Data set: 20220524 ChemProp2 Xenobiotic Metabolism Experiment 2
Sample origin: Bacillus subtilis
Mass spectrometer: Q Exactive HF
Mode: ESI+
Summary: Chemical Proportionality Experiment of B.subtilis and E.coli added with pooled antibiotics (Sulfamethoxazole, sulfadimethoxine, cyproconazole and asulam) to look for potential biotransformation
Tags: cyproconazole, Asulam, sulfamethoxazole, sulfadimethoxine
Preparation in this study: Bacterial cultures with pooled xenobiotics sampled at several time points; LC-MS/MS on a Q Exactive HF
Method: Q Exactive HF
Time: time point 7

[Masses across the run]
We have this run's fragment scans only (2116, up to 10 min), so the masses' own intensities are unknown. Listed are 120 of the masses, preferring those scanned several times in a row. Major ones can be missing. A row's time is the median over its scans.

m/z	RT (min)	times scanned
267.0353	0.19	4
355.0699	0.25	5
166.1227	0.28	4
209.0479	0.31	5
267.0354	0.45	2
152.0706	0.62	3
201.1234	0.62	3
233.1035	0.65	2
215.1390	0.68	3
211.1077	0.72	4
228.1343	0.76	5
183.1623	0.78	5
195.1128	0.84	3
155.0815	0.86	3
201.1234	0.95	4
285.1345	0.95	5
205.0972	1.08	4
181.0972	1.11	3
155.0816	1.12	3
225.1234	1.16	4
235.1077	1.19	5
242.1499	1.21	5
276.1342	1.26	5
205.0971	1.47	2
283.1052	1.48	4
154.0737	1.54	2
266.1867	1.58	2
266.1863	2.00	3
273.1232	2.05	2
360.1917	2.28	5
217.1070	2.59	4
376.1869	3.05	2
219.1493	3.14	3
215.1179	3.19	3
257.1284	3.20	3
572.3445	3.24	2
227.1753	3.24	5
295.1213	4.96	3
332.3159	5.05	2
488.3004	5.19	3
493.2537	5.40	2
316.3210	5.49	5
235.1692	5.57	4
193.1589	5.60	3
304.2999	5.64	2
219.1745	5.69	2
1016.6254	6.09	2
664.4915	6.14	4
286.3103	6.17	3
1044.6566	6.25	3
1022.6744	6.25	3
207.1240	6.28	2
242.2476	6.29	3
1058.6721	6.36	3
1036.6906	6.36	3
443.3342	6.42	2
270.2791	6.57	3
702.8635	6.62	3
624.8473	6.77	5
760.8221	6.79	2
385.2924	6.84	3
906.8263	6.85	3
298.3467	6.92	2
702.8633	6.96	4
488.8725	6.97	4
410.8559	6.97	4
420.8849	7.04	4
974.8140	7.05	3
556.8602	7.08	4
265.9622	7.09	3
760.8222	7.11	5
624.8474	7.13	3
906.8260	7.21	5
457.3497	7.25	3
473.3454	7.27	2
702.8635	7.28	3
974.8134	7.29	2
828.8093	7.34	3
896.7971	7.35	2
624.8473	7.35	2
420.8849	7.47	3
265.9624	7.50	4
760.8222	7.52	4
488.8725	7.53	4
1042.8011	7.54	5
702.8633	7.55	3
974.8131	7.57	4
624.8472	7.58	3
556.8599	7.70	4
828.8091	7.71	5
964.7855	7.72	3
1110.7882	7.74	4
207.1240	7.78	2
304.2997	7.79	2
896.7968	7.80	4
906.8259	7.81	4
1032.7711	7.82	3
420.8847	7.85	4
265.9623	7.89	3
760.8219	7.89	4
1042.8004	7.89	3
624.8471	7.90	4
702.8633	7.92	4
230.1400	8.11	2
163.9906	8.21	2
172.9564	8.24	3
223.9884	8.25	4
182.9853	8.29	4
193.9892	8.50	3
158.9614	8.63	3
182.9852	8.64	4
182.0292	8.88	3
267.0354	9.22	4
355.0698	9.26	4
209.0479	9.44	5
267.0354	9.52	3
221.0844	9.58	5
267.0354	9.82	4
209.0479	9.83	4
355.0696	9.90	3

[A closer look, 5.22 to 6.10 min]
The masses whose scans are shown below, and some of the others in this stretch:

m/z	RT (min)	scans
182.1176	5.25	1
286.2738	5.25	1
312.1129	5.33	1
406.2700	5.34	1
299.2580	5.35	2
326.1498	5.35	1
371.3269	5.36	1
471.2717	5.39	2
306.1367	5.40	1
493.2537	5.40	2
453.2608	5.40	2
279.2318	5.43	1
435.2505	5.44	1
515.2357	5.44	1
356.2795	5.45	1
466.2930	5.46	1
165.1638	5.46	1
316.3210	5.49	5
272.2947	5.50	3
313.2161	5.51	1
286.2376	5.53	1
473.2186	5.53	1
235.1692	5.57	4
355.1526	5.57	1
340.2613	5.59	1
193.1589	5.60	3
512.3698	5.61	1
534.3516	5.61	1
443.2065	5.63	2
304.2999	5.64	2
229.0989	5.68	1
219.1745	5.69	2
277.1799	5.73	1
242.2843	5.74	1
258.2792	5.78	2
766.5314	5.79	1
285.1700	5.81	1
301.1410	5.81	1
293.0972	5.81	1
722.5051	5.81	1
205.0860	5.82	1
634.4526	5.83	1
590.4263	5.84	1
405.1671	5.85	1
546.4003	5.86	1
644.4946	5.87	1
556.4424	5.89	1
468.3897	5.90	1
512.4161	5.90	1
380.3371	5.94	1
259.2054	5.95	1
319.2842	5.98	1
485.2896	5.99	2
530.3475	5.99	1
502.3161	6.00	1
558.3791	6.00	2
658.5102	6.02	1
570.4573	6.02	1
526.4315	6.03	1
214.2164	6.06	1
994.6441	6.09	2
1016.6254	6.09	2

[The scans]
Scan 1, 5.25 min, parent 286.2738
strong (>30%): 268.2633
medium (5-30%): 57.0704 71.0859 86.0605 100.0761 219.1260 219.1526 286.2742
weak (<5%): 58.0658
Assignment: C17H36NO2+; most likely C17H35NO2 as [M+H]+. No structure assigned. Confidence 0.89.
Peak assignments:
57.0704: C4H9+
71.0859: C5H11+
86.0605: C4H8NO+
100.0761: C5H10NO+
268.2633: C17H34NO+ (H2O lost)
286.2742: C17H36NO2+ precursor

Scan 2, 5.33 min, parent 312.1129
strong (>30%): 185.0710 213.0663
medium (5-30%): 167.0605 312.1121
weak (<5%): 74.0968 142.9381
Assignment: C20H14N3O+; most likely C20H13N3O as [M+H]+. No structure assigned. Confidence 0.99.
Chance of each structure for C20H13N3O [M+H]+:
(1H-Indol-3-yl)(9H-pyrido[3,4-b]indol-1-yl)methanone, O=C(c1c[nH]c2ccccc12)c1nccc2c1[nH]c1ccccc12 (16%)
Marinoquinoline F, O=C(c1c[nH]c2ccccc12)c1nc2ccccc2c2cc[nH]c12 (10%)
something else (74%)
Peak assignments:
167.0605: C11H7N2+
185.0710: C11H9N2O+
312.1121: C20H14N3O+ precursor

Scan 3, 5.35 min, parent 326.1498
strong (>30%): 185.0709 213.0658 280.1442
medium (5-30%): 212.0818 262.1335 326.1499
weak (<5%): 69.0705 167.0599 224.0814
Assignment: C18H20N3O3+; most likely C18H19N3O3 as [M+H]+. No structure assigned. Confidence 1.00.
Chance of each structure for C18H19N3O3 [M+H]+:
CCC(C)C(NC(=O)c1cc2c(cn1)[nH]c1ccccc12)C(=O)O (5%)
CC(C)CC(NC(=O)c1nccc2c1[nH]c1ccccc12)C(=O)O (in silico) (4%)
CC(C)CC(NC(=O)c1cc2c(cn1)[nH]c1ccccc12)C(=O)O (3%)
something else (88%)
Peak assignments:
69.0705: C5H9+
185.0709: C11H9N2O+
212.0818: C12H10N3O+
213.0658: C12H9N2O2+
262.1335: C17H16N3+ (CH2O2 + H2O lost)
280.1442: C17H18N3O+ (CH2O2 lost)
326.1499: C18H20N3O3+ precursor

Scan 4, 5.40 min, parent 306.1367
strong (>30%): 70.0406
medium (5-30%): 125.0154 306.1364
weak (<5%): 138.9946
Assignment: C16H21ClN3O+; most likely C16H20ClN3O as [M+H]+. No structure assigned. Confidence 1.00. Class: Benzene and substituted derivatives.
Chance of each structure for C16H20ClN3O [M+H]+:
CC(C)(C1CC1)C(O)(Cn1cncn1)c1ccc(Cl)cc1 (20%)
something else (80%)
Peak assignments:
125.0154: C7H6Cl+
306.1364: C16H21ClN3O+ precursor

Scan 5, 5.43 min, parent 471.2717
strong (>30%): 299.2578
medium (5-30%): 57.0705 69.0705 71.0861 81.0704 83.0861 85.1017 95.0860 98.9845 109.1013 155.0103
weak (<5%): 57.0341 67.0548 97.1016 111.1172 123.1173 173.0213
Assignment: [M+H]+ of LPG 15:0, C21H43O9P. Confidence 0.94.
Peak assignments:
57.0341: C3H5O+
57.0705: C4H9+
69.0705: C5H9+
71.0861: C5H11+
81.0704: C6H9+
83.0861: C6H11+
85.1017: C6H13+
95.0860: C7H11+
98.9845: H4O4P+
109.1013: C8H13+
155.0103: C3H8O5P+
299.2578: C18H35O3+

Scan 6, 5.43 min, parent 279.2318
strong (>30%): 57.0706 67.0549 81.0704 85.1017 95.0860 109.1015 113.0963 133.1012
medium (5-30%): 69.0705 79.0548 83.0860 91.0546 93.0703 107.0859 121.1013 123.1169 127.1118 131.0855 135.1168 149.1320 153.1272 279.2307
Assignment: The ion is C18H31O2+. Confidence 1.00. Class: Fatty Acyls.
Peak assignments:
57.0706: C4H9+
67.0549: C5H7+
69.0705: C5H9+
79.0548: C6H7+
81.0704: C6H9+
83.0860: C6H11+
85.1017: C6H13+
91.0546: C7H7+
93.0703: C7H9+
95.0860: C7H11+
107.0859: C8H11+
109.1015: C8H13+
113.0963: C7H13O+
121.1013: C9H13+
123.1169: C9H15+
127.1118: C8H15O+
131.0855: C10H11+
133.1012: C10H13+
135.1168: C10H15+
149.1320: C11H17+
153.1272: C10H17O+
279.2307: C18H31O2+ precursor

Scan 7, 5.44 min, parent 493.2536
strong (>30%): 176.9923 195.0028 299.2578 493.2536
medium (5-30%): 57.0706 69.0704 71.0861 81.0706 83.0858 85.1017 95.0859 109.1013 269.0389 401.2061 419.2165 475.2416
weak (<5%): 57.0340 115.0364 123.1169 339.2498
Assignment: Elutes with scan 5, and together they fit one molecule, C21H43O9P, as [M+H]+ there and [M+Na]+ here. [M+Na]+ of LPG 15:0, C21H43O9P. Confidence 0.92.
Peak assignments:
57.0706: C4H9+
69.0704: C5H9+
71.0861: C5H11+
81.0706: C6H9+
83.0858: C6H11+
85.1017: C6H13+
95.0859: C7H11+
109.1013: C8H13+
176.9923: C3H7NaO5P+
195.0028: C3H9NaO6P+
299.2578: C18H35O3+
401.2061: C18H35NaO6P+ (C3H8O3 lost)
419.2165: C18H37NaO7P+ (C3H6O2 lost)
493.2536: C21H43NaO9P+ precursor

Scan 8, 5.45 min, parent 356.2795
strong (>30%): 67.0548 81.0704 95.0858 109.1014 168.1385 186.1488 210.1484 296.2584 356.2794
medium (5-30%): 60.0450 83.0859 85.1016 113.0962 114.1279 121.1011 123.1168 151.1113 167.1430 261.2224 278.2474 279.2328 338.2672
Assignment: The ion is C20H38NO4+. Confidence 0.98.
Peak assignments:
60.0450: C2H6NO+
67.0548: C5H7+
81.0704: C6H9+
83.0859: C6H11+
85.1016: C6H13+
95.0858: C7H11+
109.1014: C8H13+
113.0962: C7H13O+
114.1279: C7H16N+
121.1011: C9H13+
123.1168: C9H15+
151.1113: C10H15O+
167.1430: C11H19O+
168.1385: C10H18NO+
186.1488: C10H20NO2+
210.1484: C12H20NO2+
261.2224: C18H29O+
278.2474: C18H32NO+ (C2H6O3 lost)
279.2328: C18H31O2+ (C2H7NO2 lost)
296.2584: C18H34NO2+ (C2H4O2 lost)
356.2794: C20H38NO4+ precursor

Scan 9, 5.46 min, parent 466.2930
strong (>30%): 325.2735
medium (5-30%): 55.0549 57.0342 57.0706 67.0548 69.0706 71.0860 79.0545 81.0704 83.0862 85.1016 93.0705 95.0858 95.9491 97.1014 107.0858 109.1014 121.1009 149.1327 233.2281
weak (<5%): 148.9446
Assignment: [M+H]+ of LPE 17:1, C22H44NO7P (rule-based lipid annotation). The chain is known only by its carbons and double bonds.
Peak assignments:
55.0549: C4H7+
57.0342: C3H5O+
57.0706: C4H9+
67.0548: C5H7+
69.0706: C5H9+
71.0860: C5H11+
79.0545: C6H7+
81.0704: C6H9+
83.0862: C6H11+
85.1016: C6H13+
93.0705: C7H9+
95.0858: C7H11+
97.1014: C7H13+
107.0858: C8H11+
109.1014: C8H13+
121.1009: C9H13+
149.1327: C11H17+
325.2735: C20H37O3+

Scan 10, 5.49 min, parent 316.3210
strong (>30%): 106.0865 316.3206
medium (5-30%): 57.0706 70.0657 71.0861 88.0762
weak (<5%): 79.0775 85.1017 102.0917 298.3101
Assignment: The ion is C19H42NO2+. Confidence 1.00.
Peak assignments:
57.0706: C4H9+
71.0861: C5H11+
85.1017: C6H13+
298.3101: C19H40NO+ (H2O lost)
316.3206: C19H42NO2+ precursor

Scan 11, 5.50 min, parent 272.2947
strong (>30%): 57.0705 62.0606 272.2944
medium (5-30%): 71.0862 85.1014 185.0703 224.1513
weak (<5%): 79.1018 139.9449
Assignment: C17H38NO+; most likely C17H37NO as [M+H]+. No structure assigned. Confidence 0.97.
Chance of each structure for C17H37NO [M+H]+:
CCCCCCCCCCCCCC(C)NCCO (in silico) (12%)
2-pentadecoxyethanamine, CCCCCCCCCCCCCCCOCCN (10%)
something else (78%)
Peak assignments:
57.0705: C4H9+
62.0606: C2H8NO+
71.0862: C5H11+
85.1014: C6H13+
272.2944: C17H38NO+ precursor

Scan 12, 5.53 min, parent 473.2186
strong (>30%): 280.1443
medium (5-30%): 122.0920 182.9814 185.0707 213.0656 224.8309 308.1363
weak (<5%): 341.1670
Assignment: Best ion formula, uncertain: C27H29N4O4+. Confidence 0.66.
Peak assignments:
122.0920: C3H12N3O2+
185.0707: C11H9N2O+
213.0656: C12H9N2O2+
280.1443: C17H18N3O+

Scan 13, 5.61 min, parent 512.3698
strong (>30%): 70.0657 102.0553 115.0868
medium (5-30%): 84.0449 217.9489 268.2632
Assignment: The ion is C27H50N3O6+. Confidence 0.94. Class: Carboxylic acids and derivatives.
Peak assignments:
70.0657: C4H8N+
84.0449: C4H6NO+
102.0553: C4H8NO2+
115.0868: C5H11N2O+
268.2632: C17H34NO+

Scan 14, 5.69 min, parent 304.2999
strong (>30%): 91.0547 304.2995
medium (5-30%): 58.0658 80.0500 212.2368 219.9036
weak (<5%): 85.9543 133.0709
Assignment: The ion is C21H38N+. Confidence 1.00. Class: Benzene and substituted derivatives.
Peak assignments:
58.0658: C3H8N+
80.0500: C5H6N+
91.0547: C7H7+
212.2368: C14H30N+ (C7H8 lost)
304.2995: C21H38N+ precursor

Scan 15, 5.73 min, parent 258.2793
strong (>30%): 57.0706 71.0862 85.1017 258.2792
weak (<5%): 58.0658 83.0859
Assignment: The ion is C16H36NO+. Confidence 1.00.
Peak assignments:
57.0706: C4H9+
58.0658: C3H8N+
71.0862: C5H11+
85.1017: C6H13+
258.2792: C16H36NO+ precursor

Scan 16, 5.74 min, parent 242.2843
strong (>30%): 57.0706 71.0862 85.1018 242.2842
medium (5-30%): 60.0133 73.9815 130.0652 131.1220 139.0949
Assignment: The ion is C16H36N+. Confidence 1.00. Class: Organonitrogen compounds.
Peak assignments:
57.0706: C4H9+
71.0862: C5H11+
85.1018: C6H13+
242.2842: C16H36N+ precursor

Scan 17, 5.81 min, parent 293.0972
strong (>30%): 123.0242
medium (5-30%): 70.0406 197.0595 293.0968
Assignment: C19H14FO2+; most likely C19H13FO2 as [M+H]+. No structure assigned. Confidence 0.99. Class: Benzene and substituted derivatives.
Chance of each structure for C19H13FO2 [M+H]+:
(2-fluorophenyl)-(4-phenoxyphenyl)methanone, O=C(c1ccc(Oc2ccccc2)cc1)c1ccccc1F (26%)
(4-fluorophenyl)-(4-phenoxyphenyl)methanone, O=C(c1ccc(F)cc1)c1ccc(Oc2ccccc2)cc1 (8%)
something else (66%)
Peak assignments:
123.0242: C7H4FO+
197.0595: C13H9O2+ (C6H5F lost)
293.0968: C19H14FO2+ precursor

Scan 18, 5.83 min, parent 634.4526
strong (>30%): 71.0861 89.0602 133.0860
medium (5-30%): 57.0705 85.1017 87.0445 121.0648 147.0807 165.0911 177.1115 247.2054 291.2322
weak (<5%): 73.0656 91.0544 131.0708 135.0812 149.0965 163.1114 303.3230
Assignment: C33H60O10, seen as [M+NH4]+. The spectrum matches Nonoxynol-9, CCCCCCCCCc1ccc(OCCOCCOCCOCCOCCOCCOCCOCCOCCO)cc1 (MSI level 2). (Benzenoids / Phenol ethers).
Peak assignments:
57.0705: C4H9+ (piece *CCCC)
71.0861: C5H11+ (piece *CCCCC)
85.1017: C6H13+ (piece *CCCCCC)
87.0445: C4H7O2+
89.0602: C4H9O2+ (piece *CCOCCO)
91.0544: C7H7+ benzyl/tropylium
121.0648: C8H9O+
131.0708: C6H11O3+
133.0860: C6H13O3+ (piece *CCOCCOCCO)
135.0812: C9H11O+
147.0807: C10H11O+
149.0965: C10H13O+
163.1114: C11H15O+
165.0911: C10H13O2+
177.1115: C8H17O4+ (piece *CCOCCOCCOCCO)
247.2054: C17H27O+ (piece *CCOc1ccc(CCCCCCCCC)cc1)
291.2322: C19H31O2+ (piece *CCOCCOc1ccc(CCCCCCCCC)cc1)

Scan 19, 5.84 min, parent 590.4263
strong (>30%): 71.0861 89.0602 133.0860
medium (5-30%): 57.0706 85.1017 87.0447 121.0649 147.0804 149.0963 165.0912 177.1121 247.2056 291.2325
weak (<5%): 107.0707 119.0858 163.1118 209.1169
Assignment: C31H60NO9+; most likely C31H56O9 as [M+NH4]+. No structure assigned. Confidence 0.98. Class: Phenol ethers.
Chance of each structure for C31H56O9 [M+NH4]+:
CCCCCCCCCc1ccc(OCCOCCOCCOCCOCCOCCOCCOCCO)cc1 (42%)
CCCCCCC(C)(C)c1ccc(OCCOCCOCCOCCOCCOCCOCCOCCO)cc1 (7%)
CCC(C)CCC(CC)c1ccc(OCCOCCOCCOCCOCCOCCOCCOCCO)cc1 (3%)
something else (48%)
Peak assignments:
57.0706: C4H9+
71.0861: C5H11+
85.1017: C6H13+
87.0447: C4H7O2+
121.0649: C8H9O+
147.0804: C10H11O+
149.0963: C10H13O+
165.0912: C10H13O2+
209.1169: C12H17O3+
247.2056: C17H27O+
291.2325: C19H31O2+

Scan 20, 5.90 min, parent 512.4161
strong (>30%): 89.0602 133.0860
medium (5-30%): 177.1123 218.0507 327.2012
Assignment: C26H58NO8+; most likely C26H54O8 as [M+NH4]+. No structure assigned. Confidence 0.96. Class: Organooxygen compounds.
Peak assignments:
89.0602: C4H9O2+
133.0860: C6H13O3+
177.1123: C8H17O4+
327.2012: C14H31O8+

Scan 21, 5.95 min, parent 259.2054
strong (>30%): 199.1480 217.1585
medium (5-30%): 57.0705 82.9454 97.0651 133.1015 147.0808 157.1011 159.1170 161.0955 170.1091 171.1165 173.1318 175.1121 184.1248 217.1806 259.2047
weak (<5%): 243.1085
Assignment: The ion is C18H27O+. Confidence 0.94.
Peak assignments:
57.0705: C4H9+
97.0651: C6H9O+
133.1015: C10H13+
147.0808: C10H11O+
157.1011: C12H13+
159.1170: C12H15+
161.0955: C11H13O+ (C7H14 lost)
171.1165: C13H15+ (C5H12O lost)
173.1318: C13H17+ (C5H10O lost)
175.1121: C12H15O+ (C6H12 lost)
184.1248: C14H16+•
199.1480: C15H19+ (C3H8O lost)
217.1585: C15H21O+ (C3H6 lost)
259.2047: C18H27O+ precursor

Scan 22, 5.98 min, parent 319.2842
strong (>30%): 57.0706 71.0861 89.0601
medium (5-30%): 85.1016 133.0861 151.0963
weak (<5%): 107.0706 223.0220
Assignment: [M+H]+, C18H38O4, CCCCCCCCCCCCOCCOCCOCCO, Triethylene Glycol Monododecyl Ether [level 2] The spectrum does not place double bonds or branches.
Peak assignments:
57.0706: C4H9+
71.0861: C5H11+
85.1016: C6H13+
107.0706: C4H11O3+
151.0963: C6H15O4+

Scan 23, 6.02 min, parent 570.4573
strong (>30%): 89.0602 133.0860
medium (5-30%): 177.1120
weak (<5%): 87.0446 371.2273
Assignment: C29H64NO9+; most likely C29H60O9 as [M+NH4]+. No structure assigned. Confidence 0.96.
Chance of each structure for C29H60O9 [M+NH4]+:
CCCCCCCCCCCC(C)OCCOCCOCCOCCOCCOCCOCCOCCO (26%)
CCCCCCCCCCCCCOCCOCCOCCOCCOCCOCCOCCOCCO (14%)
CCCCCCCCCCC(CC)OCCOCCOCCOCCOCCOCCOCCOCCO (in silico) (4%)
CCCCCCC(CCCCCC)OCCOCCOCCOCCOCCOCCOCCOCCO (in silico) (3%)
something else (53%)
Peak assignments:
87.0446: C4H7O2+
89.0602: C4H9O2+
133.0860: C6H13O3+
177.1120: C8H17O4+

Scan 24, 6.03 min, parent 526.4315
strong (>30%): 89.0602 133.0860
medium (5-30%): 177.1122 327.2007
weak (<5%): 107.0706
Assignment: C27H60NO8+; most likely C27H56O8 as [M+NH4]+. No structure assigned. Confidence 0.98. Class: Organooxygen compounds.
Chance of each structure for C27H56O8 [M+NH4]+:
CCCCCCCCCCCCCOCCOCCOCCOCCOCCOCCOCCO (19%)
CCCCCCCCCCCC(C)OCCOCCOCCOCCOCCOCCOCCO (in silico) (10%)
something else (71%)
Peak assignments:
327.2007: C14H31O8+

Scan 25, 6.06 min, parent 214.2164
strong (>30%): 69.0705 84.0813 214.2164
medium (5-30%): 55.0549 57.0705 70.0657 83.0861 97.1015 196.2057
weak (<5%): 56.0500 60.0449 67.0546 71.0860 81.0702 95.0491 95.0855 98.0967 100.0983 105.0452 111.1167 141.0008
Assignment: C13H28NO+; most likely C13H27NO as [M+H]+. No structure assigned. Confidence 0.79.
Peak assignments:
55.0549: C4H7+
56.0500: C3H6N+
57.0705: C4H9+
60.0449: C2H6NO+
67.0546: C5H7+
69.0705: C5H9+
70.0657: C4H8N+
71.0860: C5H11+
81.0702: C6H9+
83.0861: C6H11+
84.0813: C5H10N+
95.0855: C7H11+
97.1015: C7H13+
98.0967: C6H12N+
111.1167: C8H15+
196.2057: C13H26N+ (H2O lost)
214.2164: C13H28NO+ precursor

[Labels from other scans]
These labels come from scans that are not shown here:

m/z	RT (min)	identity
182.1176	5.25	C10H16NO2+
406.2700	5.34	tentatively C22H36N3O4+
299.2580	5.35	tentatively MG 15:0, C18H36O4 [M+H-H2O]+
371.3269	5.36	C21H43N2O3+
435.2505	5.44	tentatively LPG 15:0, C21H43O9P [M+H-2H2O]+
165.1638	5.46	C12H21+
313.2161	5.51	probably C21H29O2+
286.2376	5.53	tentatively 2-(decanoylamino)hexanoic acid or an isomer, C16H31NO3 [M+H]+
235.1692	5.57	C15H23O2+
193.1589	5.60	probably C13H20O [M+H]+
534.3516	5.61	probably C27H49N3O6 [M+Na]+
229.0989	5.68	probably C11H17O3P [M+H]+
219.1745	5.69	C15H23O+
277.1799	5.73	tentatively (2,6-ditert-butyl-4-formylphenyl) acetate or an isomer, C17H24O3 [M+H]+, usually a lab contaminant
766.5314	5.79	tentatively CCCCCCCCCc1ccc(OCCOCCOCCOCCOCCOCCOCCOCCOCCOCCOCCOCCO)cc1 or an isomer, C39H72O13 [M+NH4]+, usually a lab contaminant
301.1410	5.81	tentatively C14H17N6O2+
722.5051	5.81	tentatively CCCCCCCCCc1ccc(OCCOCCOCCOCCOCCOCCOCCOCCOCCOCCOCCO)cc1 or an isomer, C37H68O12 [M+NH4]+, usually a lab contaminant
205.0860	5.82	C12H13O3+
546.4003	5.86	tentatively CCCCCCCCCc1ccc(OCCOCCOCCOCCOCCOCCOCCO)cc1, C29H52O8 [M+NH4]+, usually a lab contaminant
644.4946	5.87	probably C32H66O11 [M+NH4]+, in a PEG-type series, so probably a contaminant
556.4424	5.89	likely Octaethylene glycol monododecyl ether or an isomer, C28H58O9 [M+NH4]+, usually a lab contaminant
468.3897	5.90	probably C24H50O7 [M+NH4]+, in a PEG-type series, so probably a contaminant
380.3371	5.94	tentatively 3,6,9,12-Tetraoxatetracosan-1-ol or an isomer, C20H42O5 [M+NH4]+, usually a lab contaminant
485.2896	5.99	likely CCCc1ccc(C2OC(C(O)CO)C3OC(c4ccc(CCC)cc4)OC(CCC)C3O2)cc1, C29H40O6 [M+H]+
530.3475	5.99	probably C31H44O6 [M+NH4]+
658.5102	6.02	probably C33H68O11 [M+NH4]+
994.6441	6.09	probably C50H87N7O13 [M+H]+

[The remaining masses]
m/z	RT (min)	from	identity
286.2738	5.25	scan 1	probably C17H35NO2 [M+H]+
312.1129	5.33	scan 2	probably C20H13N3O [M+H]+
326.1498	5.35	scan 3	probably C18H19N3O3 [M+H]+
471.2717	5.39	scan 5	LPG 15:0, C21H43O9P [M+H]+
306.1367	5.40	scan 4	probably C16H20ClN3O [M+H]+
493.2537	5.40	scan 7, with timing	probably [M+Na]+ of the molecule that gives 471.2717 (LPG 15:0)
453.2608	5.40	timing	probably [M+H-H2O]+ of the molecule that gives 471.2717 (LPG 15:0)
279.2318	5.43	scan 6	C18H31O2+
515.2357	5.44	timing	probably [M+2Na-H]+ of the molecule that gives 471.2717 (LPG 15:0)
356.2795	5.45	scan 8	C20H38NO4+
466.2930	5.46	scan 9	LPE 17:1, C22H44NO7P [M+H]+
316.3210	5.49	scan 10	C19H42NO2+
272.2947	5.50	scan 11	probably C17H37NO [M+H]+
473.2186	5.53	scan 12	tentatively C27H29N4O4+
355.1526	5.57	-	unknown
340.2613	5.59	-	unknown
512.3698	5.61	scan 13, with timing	probably [M+H]+ of the molecule that gives 534.3516 (C27H49N3O6)
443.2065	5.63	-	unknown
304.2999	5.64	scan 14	C21H38N+
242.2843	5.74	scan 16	C16H36N+
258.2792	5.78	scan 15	C16H36NO+
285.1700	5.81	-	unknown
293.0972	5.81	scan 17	probably C19H13FO2 [M+H]+
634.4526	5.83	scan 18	putatively Nonoxynol-9, C33H60O10 [M+NH4]+, usually a lab contaminant
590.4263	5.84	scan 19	probably C31H56O9 [M+NH4]+, in a PEG-type series, so probably a contaminant
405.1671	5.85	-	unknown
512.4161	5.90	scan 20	probably C26H54O8 [M+NH4]+, in a PEG-type series, so probably a contaminant
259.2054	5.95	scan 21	C18H27O+
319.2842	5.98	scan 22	putatively Triethylene Glycol Monododecyl Ether or an isomer, C18H38O4 [M+H]+, usually a lab contaminant
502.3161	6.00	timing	probably [M+NH4]+ of the molecule that gives 485.2896 (C29H40O6)
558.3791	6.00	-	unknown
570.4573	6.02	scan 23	probably C29H60O9 [M+NH4]+
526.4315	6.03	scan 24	probably C27H56O8 [M+NH4]+
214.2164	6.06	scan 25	probably C13H27NO [M+H]+
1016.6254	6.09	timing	probably [M+Na]+ of the molecule that gives 994.6441 (C50H87N7O13)

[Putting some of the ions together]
- At 5.39 min, 4 masses probably come from one molecule, LPG 15:0 (C21H43O9P): 471.2717 [M+H]+, 493.2537 [M+Na]+, 453.2608 [M+H-H2O]+ and 515.2357 [M+2Na-H]+.
- At 5.61 min, 2 masses probably come from one molecule, C27H49N3O6: 534.3516 [M+Na]+ and 512.3698 [M+H]+.
- At 5.99 min, 2 masses probably come from one molecule, likely CCCc1ccc(C2OC(C(O)CO)C3OC(c4ccc(CCC)cc4)OC(CCC)C3O2)cc1 (C29H40O6): 485.2896 [M+H]+ and 502.3161 [M+NH4]+.
- At 6.09 min, 2 masses probably come from one molecule, C50H87N7O13: 994.6441 [M+H]+ and 1016.6254 [M+Na]+.